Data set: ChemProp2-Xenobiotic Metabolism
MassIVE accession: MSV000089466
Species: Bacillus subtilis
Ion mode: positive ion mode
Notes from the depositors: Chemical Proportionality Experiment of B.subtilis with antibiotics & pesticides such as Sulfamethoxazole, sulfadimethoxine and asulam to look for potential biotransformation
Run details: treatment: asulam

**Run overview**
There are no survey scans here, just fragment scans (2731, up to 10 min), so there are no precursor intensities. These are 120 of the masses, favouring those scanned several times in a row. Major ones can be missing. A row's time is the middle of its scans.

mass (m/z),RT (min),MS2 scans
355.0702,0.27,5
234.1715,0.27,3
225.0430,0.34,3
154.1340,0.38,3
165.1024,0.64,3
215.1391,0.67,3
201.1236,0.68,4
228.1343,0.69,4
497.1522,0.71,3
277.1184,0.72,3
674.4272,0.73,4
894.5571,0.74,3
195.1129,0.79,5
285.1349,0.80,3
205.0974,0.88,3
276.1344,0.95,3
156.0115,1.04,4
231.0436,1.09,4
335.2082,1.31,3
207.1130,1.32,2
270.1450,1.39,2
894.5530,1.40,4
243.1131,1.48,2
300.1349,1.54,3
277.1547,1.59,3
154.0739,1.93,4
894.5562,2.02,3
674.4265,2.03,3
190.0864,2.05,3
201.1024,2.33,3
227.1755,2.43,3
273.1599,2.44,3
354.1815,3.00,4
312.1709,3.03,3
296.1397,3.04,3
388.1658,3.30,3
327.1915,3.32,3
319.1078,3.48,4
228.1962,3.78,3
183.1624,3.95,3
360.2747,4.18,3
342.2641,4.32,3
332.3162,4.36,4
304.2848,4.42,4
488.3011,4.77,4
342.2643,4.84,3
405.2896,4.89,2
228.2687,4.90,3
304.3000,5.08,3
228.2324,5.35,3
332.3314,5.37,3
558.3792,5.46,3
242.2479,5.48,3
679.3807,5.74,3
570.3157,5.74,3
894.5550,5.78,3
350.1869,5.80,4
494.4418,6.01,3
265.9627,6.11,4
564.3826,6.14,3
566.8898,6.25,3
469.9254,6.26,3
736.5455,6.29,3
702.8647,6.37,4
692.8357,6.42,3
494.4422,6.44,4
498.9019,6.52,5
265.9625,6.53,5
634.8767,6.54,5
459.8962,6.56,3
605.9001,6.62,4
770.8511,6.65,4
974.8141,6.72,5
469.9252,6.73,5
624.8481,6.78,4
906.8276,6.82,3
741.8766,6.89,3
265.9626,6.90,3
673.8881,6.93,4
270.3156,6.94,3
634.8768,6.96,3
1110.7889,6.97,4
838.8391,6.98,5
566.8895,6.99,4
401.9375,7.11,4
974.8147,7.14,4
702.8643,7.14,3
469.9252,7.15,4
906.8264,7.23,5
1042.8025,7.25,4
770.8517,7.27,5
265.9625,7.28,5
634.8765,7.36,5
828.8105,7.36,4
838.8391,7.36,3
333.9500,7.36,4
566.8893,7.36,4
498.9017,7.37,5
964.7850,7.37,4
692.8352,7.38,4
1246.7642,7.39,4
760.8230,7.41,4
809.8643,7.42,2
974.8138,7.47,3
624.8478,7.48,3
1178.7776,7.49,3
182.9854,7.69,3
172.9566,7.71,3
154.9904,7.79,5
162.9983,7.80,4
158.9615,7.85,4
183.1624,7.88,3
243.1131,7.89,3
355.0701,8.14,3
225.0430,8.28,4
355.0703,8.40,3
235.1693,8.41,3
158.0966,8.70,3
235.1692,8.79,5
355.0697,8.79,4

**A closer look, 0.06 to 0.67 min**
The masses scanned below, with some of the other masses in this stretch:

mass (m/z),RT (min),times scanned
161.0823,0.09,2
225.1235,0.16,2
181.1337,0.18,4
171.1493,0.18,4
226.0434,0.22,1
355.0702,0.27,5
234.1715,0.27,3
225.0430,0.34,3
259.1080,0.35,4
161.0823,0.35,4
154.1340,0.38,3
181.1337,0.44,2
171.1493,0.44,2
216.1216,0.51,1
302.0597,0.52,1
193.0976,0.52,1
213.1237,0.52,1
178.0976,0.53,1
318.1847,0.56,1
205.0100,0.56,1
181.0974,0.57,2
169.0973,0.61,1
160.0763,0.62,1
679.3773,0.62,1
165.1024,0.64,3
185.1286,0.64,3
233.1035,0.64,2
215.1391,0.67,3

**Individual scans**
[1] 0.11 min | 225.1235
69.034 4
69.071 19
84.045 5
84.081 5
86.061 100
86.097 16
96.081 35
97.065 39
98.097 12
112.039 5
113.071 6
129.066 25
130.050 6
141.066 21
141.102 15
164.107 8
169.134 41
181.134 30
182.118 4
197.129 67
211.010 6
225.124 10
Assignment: Ion formula C11H17N2O3+; adduct and structure open. Estimated probability 1.00.
Peak formulas, by exact mass:
69.034: C4H5O+
69.071: C5H9+
84.045: C4H6NO+
84.081: C5H10N+
86.061: C4H8NO+
86.097: C5H12N+
96.081: C6H10N+
97.065: C6H9O+
98.097: C6H12N+
112.039: C5H6NO2+
113.071: C5H9N2O+
129.066: C5H9N2O2+ loss of C6H8O
130.050: C5H8NO3+ loss of C6H9N
141.066: C6H9N2O2+ loss of C5H8O
141.102: C7H13N2O+ loss of C4H4O2
164.107: C10H14NO+ loss of CH3NO2
169.134: C9H17N2O+ loss of C2O2
181.134: C10H17N2O+ loss of CO2
182.118: C10H16NO2+ loss of HNCO
197.129: C10H17N2O2+ loss of CO
225.124: precursor

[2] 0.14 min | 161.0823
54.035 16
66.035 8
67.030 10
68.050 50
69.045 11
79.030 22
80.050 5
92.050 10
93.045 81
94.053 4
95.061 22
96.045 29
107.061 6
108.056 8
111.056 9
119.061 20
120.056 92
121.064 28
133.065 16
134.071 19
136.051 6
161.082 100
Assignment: Ion formula C8H9N4+; adduct and structure open. Estimated probability 1.00.
Peak formulas, by exact mass:
54.035: C3H4N+
66.035: C4H4N+ loss of C4H5N3
67.030: C3H3N2+ loss of C5H6N2
68.050: C4H6N+ loss of C4H3N3
69.045: C3H5N2+ loss of C5H4N2
79.030: C4H3N2+ loss of C4H6N2
80.050: C5H6N+ loss of C3H3N3
92.050: C6H6N+ loss of C2H3N3
93.045: C5H5N2+ loss of C3H4N2
95.061: C5H7N2+ loss of C3H2N2
107.061: C6H7N2+ loss of C2H2N2
108.056: C5H6N3+ loss of C3H3N
119.061: C7H7N2+ loss of CH2N2
120.056: C6H6N3+ loss of C2H3N
121.064: C6H7N3+•
134.071: C7H8N3+ loss of HCN
161.082: precursor

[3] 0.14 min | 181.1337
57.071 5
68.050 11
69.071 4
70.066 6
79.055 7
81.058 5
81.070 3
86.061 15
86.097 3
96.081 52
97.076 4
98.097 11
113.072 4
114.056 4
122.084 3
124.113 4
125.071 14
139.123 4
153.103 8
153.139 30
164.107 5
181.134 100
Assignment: Ion formula C10H17N2O+; adduct and structure open. Estimated probability 0.99.
Peak formulas, by exact mass:
57.071: C4H9+
68.050: C4H6N+
69.071: C5H9+
70.066: C4H8N+
79.055: C6H7+
81.070: C6H9+
86.061: C4H8NO+ loss of C6H9N
86.097: C5H12N+ loss of C5H5NO
96.081: C6H10N+ loss of C4H7NO
97.076: C5H9N2+ loss of C5H8O
98.097: C6H12N+ loss of C4H5NO
113.072: C5H9N2O+ loss of C5H8
124.113: C8H14N+ loss of C2H3NO
125.071: C6H9N2O+ loss of C4H8
139.123: C8H15N2+ loss of C2H2O
153.103: C8H13N2O+ loss of C2H4
153.139: C9H17N2+ loss of CO
164.107: C10H14NO+ loss of NH3
181.134: precursor

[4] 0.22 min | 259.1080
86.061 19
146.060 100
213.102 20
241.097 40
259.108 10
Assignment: Ion formula C14H15N2O3+; adduct and structure open. Estimated probability 1.00.
Peak formulas, by exact mass:
86.061: C4H8NO+
146.060: C9H8NO+
213.102: C13H13N2O+ loss of CH2O2
241.097: C14H13N2O2+ loss of H2O
259.108: precursor
Candidates for C14H14N2O3 [M+H]+, with the chance of each:
O=C1C(=Cc2ccccc2)NC(=O)C2(O)CCCN12 14%
O=C1CCCN1C(=O)Cc1c[nH]c2ccc(O)cc12 (in silico) 5%
not listed 81%

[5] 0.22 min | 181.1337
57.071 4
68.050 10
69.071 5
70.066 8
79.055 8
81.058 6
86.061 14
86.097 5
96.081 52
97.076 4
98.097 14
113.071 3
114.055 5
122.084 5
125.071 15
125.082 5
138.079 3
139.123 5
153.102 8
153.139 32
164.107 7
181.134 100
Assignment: Ion formula C10H17N2O+; adduct and structure open. Estimated probability 0.99.
Peak formulas, by exact mass:
57.071: C4H9+
68.050: C4H6N+
69.071: C5H9+
70.066: C4H8N+
79.055: C6H7+
86.061: C4H8NO+ loss of C6H9N
86.097: C5H12N+ loss of C5H5NO
96.081: C6H10N+ loss of C4H7NO
97.076: C5H9N2+ loss of C5H8O
98.097: C6H12N+ loss of C4H5NO
113.071: C5H9N2O+ loss of C5H8
122.084: C7H10N2+•
125.071: C6H9N2O+ loss of C4H8
139.123: C8H15N2+ loss of C2H2O
153.102: C8H13N2O+ loss of C2H4
153.139: C9H17N2+ loss of CO
164.107: C10H14NO+ loss of NH3
181.134: precursor

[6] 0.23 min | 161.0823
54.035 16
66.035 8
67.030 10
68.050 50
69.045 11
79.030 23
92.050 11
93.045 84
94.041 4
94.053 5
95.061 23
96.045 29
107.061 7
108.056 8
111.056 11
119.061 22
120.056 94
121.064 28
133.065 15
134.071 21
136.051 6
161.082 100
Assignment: Ion formula C8H9N4+; adduct and structure open. Estimated probability 1.00.
Peak formulas, by exact mass:
54.035: C3H4N+
66.035: C4H4N+ loss of C4H5N3
67.030: C3H3N2+ loss of C5H6N2
68.050: C4H6N+ loss of C4H3N3
69.045: C3H5N2+ loss of C5H4N2
79.030: C4H3N2+ loss of C4H6N2
92.050: C6H6N+ loss of C2H3N3
93.045: C5H5N2+ loss of C3H4N2
94.041: C4H4N3+ loss of C4H5N
95.061: C5H7N2+ loss of C3H2N2
107.061: C6H7N2+ loss of C2H2N2
108.056: C5H6N3+ loss of C3H3N
119.061: C7H7N2+ loss of CH2N2
120.056: C6H6N3+ loss of C2H3N
121.064: C6H7N3+•
134.071: C7H8N3+ loss of HCN
161.082: precursor

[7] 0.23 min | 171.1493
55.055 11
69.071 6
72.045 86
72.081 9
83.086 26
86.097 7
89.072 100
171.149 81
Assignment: C9H19N2O+; most likely C9H18N2O as [M+H]+. No structure assigned. Estimated probability 0.94.
Peak formulas, by exact mass:
55.055: C4H7+
69.071: C5H9+
72.045: C3H6NO+ loss of C6H13N
72.081: C4H10N+ loss of C5H9NO
83.086: C6H11+ loss of C3H8N2O
86.097: C5H12N+ loss of C4H7NO
89.072: C3H9N2O+ loss of C6H10
171.149: precursor
Candidates for C9H18N2O [M+H]+, with the chance of each:
3-Cyclohexyl-1,1-dimethylurea, CN(C)C(=O)NC1CCCCC1 24%
not listed 76%

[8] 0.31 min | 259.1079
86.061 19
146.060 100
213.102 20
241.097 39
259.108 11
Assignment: Ion formula C14H15N2O3+; adduct and structure open. Estimated probability 1.00.
Peak formulas, by exact mass:
86.061: C4H8NO+
146.060: C9H8NO+
213.102: C13H13N2O+ loss of CH2O2
241.097: C14H13N2O2+ loss of H2O
259.108: precursor
Candidates for C14H14N2O3 [M+H]+, with the chance of each:
O=C1C(=Cc2ccccc2)NC(=O)C2(O)CCCN12 14%
O=C1CCCN1C(=O)Cc1c[nH]c2ccc(O)cc12 (in silico) 5%
not listed 81%

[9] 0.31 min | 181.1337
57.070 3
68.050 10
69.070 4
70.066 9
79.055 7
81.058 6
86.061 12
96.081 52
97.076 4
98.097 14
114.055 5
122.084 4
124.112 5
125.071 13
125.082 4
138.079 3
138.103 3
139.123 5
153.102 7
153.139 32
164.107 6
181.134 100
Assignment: Ion formula C10H17N2O+; adduct and structure open. Estimated probability 0.99.
Peak formulas, by exact mass:
57.070: C4H9+
68.050: C4H6N+
69.070: C5H9+
70.066: C4H8N+
79.055: C6H7+
86.061: C4H8NO+ loss of C6H9N
96.081: C6H10N+ loss of C4H7NO
97.076: C5H9N2+ loss of C5H8O
98.097: C6H12N+ loss of C4H5NO
124.112: C8H14N+ loss of C2H3NO
125.071: C6H9N2O+ loss of C4H8
139.123: C8H15N2+ loss of C2H2O
153.102: C8H13N2O+ loss of C2H4
153.139: C9H17N2+ loss of CO
164.107: C10H14NO+ loss of NH3
181.134: precursor

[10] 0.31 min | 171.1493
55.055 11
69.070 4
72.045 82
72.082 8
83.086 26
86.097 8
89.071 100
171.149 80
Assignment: C9H19N2O+; most likely C9H18N2O as [M+H]+. No structure assigned. Estimated probability 0.94.
Peak formulas, by exact mass:
55.055: C4H7+
69.070: C5H9+
72.045: C3H6NO+ loss of C6H13N
72.082: C4H10N+ loss of C5H9NO
83.086: C6H11+ loss of C3H8N2O
86.097: C5H12N+ loss of C4H7NO
89.071: C3H9N2O+ loss of C6H10
171.149: precursor
Candidates for C9H18N2O [M+H]+, with the chance of each:
3-Cyclohexyl-1,1-dimethylurea, CN(C)C(=O)NC1CCCCC1 24%
not listed 76%

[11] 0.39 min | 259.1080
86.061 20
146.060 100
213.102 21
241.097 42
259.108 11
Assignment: Ion formula C14H15N2O3+; adduct and structure open. Estimated probability 1.00.
Peak formulas, by exact mass:
86.061: C4H8NO+
146.060: C9H8NO+
213.102: C13H13N2O+ loss of CH2O2
241.097: C14H13N2O2+ loss of H2O
259.108: precursor
Candidates for C14H14N2O3 [M+H]+, with the chance of each:
O=C1C(=Cc2ccccc2)NC(=O)C2(O)CCCN12 14%
O=C1CCCN1C(=O)Cc1c[nH]c2ccc(O)cc12 (in silico) 5%
not listed 81%

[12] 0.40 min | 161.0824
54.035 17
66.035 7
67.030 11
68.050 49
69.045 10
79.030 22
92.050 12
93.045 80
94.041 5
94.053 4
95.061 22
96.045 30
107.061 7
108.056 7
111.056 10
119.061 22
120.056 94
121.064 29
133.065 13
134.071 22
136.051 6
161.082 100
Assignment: Ion formula C8H9N4+; adduct and structure open. Estimated probability 1.00.
Peak formulas, by exact mass:
54.035: C3H4N+
66.035: C4H4N+ loss of C4H5N3
67.030: C3H3N2+ loss of C5H6N2
68.050: C4H6N+ loss of C4H3N3
69.045: C3H5N2+ loss of C5H4N2
79.030: C4H3N2+ loss of C4H6N2
92.050: C6H6N+ loss of C2H3N3
93.045: C5H5N2+ loss of C3H4N2
94.041: C4H4N3+ loss of C4H5N
95.061: C5H7N2+ loss of C3H2N2
107.061: C6H7N2+ loss of C2H2N2
108.056: C5H6N3+ loss of C3H3N
119.061: C7H7N2+ loss of CH2N2
120.056: C6H6N3+ loss of C2H3N
121.064: C6H7N3+•
134.071: C7H8N3+ loss of HCN
161.082: precursor

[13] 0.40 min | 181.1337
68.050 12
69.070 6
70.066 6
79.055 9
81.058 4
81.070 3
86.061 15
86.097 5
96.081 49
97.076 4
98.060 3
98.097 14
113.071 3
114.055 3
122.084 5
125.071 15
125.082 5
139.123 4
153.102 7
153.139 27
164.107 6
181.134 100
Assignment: Ion formula C10H17N2O+; adduct and structure open. Estimated probability 0.99.
Peak formulas, by exact mass:
68.050: C4H6N+
69.070: C5H9+
70.066: C4H8N+
79.055: C6H7+
81.070: C6H9+
86.061: C4H8NO+ loss of C6H9N
86.097: C5H12N+ loss of C5H5NO
96.081: C6H10N+ loss of C4H7NO
97.076: C5H9N2+ loss of C5H8O
98.060: C5H8NO+ loss of C5H9N
98.097: C6H12N+ loss of C4H5NO
113.071: C5H9N2O+ loss of C5H8
122.084: C7H10N2+•
125.071: C6H9N2O+ loss of C4H8
139.123: C8H15N2+ loss of C2H2O
153.102: C8H13N2O+ loss of C2H4
153.139: C9H17N2+ loss of CO
164.107: C10H14NO+ loss of NH3
181.134: precursor

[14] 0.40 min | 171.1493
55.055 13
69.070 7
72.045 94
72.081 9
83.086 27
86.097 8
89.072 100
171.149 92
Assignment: C9H19N2O+; most likely C9H18N2O as [M+H]+. No structure assigned. Estimated probability 0.94.
Peak formulas, by exact mass:
55.055: C4H7+
69.070: C5H9+
72.045: C3H6NO+ loss of C6H13N
72.081: C4H10N+ loss of C5H9NO
83.086: C6H11+ loss of C3H8N2O
86.097: C5H12N+ loss of C4H7NO
89.072: C3H9N2O+ loss of C6H10
171.149: precursor
Candidates for C9H18N2O [M+H]+, with the chance of each:
3-Cyclohexyl-1,1-dimethylurea, CN(C)C(=O)NC1CCCCC1 24%
not listed 76%

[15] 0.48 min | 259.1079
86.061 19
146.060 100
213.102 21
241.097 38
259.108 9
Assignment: Ion formula C14H15N2O3+; adduct and structure open. Estimated probability 1.00.
Peak formulas, by exact mass:
86.061: C4H8NO+
146.060: C9H8NO+
213.102: C13H13N2O+ loss of CH2O2
241.097: C14H13N2O2+ loss of H2O
259.108: precursor
Candidates for C14H14N2O3 [M+H]+, with the chance of each:
O=C1C(=Cc2ccccc2)NC(=O)C2(O)CCCN12 14%
O=C1CCCN1C(=O)Cc1c[nH]c2ccc(O)cc12 (in silico) 5%
not listed 81%

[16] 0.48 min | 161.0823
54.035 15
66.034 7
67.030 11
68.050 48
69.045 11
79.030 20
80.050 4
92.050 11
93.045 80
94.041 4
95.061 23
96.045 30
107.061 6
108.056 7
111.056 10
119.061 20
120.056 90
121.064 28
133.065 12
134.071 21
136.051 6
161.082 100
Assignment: Ion formula C8H9N4+; adduct and structure open. Estimated probability 1.00.
Peak formulas, by exact mass:
54.035: C3H4N+
66.034: C4H4N+ loss of C4H5N3
67.030: C3H3N2+ loss of C5H6N2
68.050: C4H6N+ loss of C4H3N3
69.045: C3H5N2+ loss of C5H4N2
79.030: C4H3N2+ loss of C4H6N2
80.050: C5H6N+ loss of C3H3N3
92.050: C6H6N+ loss of C2H3N3
93.045: C5H5N2+ loss of C3H4N2
94.041: C4H4N3+ loss of C4H5N
95.061: C5H7N2+ loss of C3H2N2
107.061: C6H7N2+ loss of C2H2N2
108.056: C5H6N3+ loss of C3H3N
119.061: C7H7N2+ loss of CH2N2
120.056: C6H6N3+ loss of C2H3N
121.064: C6H7N3+•
133.065: C7H7N3+•
134.071: C7H8N3+ loss of HCN
161.082: precursor

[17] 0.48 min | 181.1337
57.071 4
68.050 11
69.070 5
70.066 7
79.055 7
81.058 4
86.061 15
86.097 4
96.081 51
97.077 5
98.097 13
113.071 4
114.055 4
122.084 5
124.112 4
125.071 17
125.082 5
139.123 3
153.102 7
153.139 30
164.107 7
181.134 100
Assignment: Ion formula C10H17N2O+; adduct and structure open. Estimated probability 0.99.
Peak formulas, by exact mass:
57.071: C4H9+
68.050: C4H6N+
69.070: C5H9+
70.066: C4H8N+
79.055: C6H7+
86.061: C4H8NO+ loss of C6H9N
86.097: C5H12N+ loss of C5H5NO
96.081: C6H10N+ loss of C4H7NO
97.077: C5H9N2+ loss of C5H8O
98.097: C6H12N+ loss of C4H5NO
113.071: C5H9N2O+ loss of C5H8
124.112: C8H14N+ loss of C2H3NO
125.071: C6H9N2O+ loss of C4H8
139.123: C8H15N2+ loss of C2H2O
153.102: C8H13N2O+ loss of C2H4
153.139: C9H17N2+ loss of CO
164.107: C10H14NO+ loss of NH3
181.134: precursor

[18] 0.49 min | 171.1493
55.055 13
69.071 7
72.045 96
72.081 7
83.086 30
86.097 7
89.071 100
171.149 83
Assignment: C9H19N2O+; most likely C9H18N2O as [M+H]+. No structure assigned. Estimated probability 0.94.
Peak formulas, by exact mass:
55.055: C4H7+
69.071: C5H9+
72.045: C3H6NO+ loss of C6H13N
72.081: C4H10N+ loss of C5H9NO
83.086: C6H11+ loss of C3H8N2O
86.097: C5H12N+ loss of C4H7NO
89.071: C3H9N2O+ loss of C6H10
171.149: precursor
Candidates for C9H18N2O [M+H]+, with the chance of each:
3-Cyclohexyl-1,1-dimethylurea, CN(C)C(=O)NC1CCCCC1 24%
not listed 76%

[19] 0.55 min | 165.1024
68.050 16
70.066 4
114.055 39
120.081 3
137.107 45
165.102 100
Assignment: Ion formula C9H13N2O+; adduct and structure open. Estimated probability 0.94.
Peak formulas, by exact mass:
68.050: C4H6N+ loss of C5H7NO
70.066: C4H8N+ loss of C5H5NO
120.081: C8H10N+ loss of CH3NO
137.107: C8H13N2+ loss of CO
165.102: precursor

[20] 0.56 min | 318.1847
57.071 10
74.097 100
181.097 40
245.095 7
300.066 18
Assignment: Small ions: 74.097 C4H12N+. Formula candidates: C14H28N3O3S+, score 0.31.

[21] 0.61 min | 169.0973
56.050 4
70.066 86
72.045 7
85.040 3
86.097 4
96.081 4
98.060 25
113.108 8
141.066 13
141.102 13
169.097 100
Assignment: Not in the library, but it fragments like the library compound (C=CC(=O)NC(=O)C1CCCCN1) offset by -14.0157 = -CH2. That gives C8H12N2O2 ([M+H]+). The scaffold is a hypothesis.
Peak formulas, by exact mass:
56.050: C3H6N+
70.066: C4H8N+ loss of C4H5NO2
98.060: C5H8NO+ loss of C3H5NO
141.066: C6H9N2O2+ loss of C2H4
141.102: C7H13N2O+ loss of CO
169.097: precursor

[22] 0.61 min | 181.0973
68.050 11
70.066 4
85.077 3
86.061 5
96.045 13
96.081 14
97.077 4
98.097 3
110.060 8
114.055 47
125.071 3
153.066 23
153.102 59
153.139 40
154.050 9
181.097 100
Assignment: Ion formula C9H13N2O2+; adduct and structure open. Estimated probability 0.99.
Peak formulas, by exact mass:
68.050: C4H6N+
70.066: C4H8N+
85.077: C4H9N2+ loss of C5H4O2
86.061: C4H8NO+ loss of C5H5NO
96.045: C5H6NO+ loss of C4H7NO
96.081: C6H10N+ loss of C3H3NO2
97.077: C5H9N2+ loss of C4H4O2
98.097: C6H12N+ loss of C3HNO2
110.060: C6H8NO+ loss of C3H5NO
114.055: C5H8NO2+ loss of C4H5N
125.071: C6H9N2O+ loss of C3H4O
153.066: C7H9N2O2+ loss of C2H4
153.102: C8H13N2O+ loss of CO
181.097: precursor

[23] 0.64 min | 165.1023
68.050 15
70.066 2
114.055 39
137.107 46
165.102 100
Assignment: Ion formula C9H13N2O+; adduct and structure open. Estimated probability 0.94.
Peak formulas, by exact mass:
68.050: C4H6N+ loss of C5H7NO
70.066: C4H8N+ loss of C5H5NO
137.107: C8H13N2+ loss of CO
165.102: precursor

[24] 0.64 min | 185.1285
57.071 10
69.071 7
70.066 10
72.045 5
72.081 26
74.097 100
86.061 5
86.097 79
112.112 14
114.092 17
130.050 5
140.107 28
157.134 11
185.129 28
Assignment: Ion formula C9H17N2O2+; adduct and structure open. Estimated probability 1.00. Class: Carboxylic acids and derivatives.
Peak formulas, by exact mass:
57.071: C4H9+
69.071: C5H9+
70.066: C4H8N+
72.045: C3H6NO+
72.081: C4H10N+
74.097: C4H12N+
86.061: C4H8NO+ loss of C5H9NO
86.097: C5H12N+ loss of C4H5NO2
112.112: C7H14N+ loss of C2H3NO2
114.092: C6H12NO+ loss of C3H5NO
140.107: C8H14NO+ loss of CH3NO
157.134: C8H17N2O+ loss of CO
185.129: precursor
Candidates for C9H16N2O2 [M+H]+, with the chance of each:
3-methyl-6-(2-methylpropyl)piperazine-2,5-dione, CC(C)CC1NC(=O)C(C)NC1=O 16%
3-[(2S)-Butan-2-yl]-6-methylpiperazine-2,5-dione, CCC(C)C1NC(=O)C(C)NC1=O 8%
not listed 76%

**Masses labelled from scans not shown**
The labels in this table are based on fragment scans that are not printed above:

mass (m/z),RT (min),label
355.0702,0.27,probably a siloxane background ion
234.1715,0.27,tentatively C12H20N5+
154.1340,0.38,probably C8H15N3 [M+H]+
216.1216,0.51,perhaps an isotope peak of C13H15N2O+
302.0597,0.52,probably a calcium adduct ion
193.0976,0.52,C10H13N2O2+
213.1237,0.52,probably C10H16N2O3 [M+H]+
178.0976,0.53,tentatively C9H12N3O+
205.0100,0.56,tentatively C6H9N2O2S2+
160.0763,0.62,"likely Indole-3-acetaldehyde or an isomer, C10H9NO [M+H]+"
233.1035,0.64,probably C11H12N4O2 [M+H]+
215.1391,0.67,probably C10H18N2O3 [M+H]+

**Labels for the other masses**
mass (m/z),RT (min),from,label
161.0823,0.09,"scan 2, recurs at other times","C8H9N4+ (perhaps background, or a peak's tail)"
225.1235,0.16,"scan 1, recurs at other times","C11H17N2O3+ (perhaps background, or a peak's tail)"
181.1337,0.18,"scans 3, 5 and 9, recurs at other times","C10H17N2O+ (perhaps background, or a peak's tail)"
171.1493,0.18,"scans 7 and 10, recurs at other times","probably C9H18N2O [M+H]+ (perhaps background, or a peak's tail)"
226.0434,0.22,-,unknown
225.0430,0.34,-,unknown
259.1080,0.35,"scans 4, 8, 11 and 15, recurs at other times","C14H15N2O3+ (perhaps background, or a peak's tail)"
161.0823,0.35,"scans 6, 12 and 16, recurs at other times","C8H9N4+ (perhaps background, or a peak's tail)"
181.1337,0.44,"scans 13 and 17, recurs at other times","C10H17N2O+ (perhaps background, or a peak's tail)"
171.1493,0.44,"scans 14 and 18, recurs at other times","probably C9H18N2O [M+H]+ (perhaps background, or a peak's tail)"
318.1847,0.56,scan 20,unknown
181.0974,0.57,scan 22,C9H13N2O2+
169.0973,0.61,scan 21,probably C8H12N2O2 [M+H]+
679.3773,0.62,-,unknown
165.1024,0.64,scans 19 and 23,C9H13N2O+
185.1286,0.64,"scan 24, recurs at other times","C9H17N2O2+ (perhaps background, or a peak's tail)"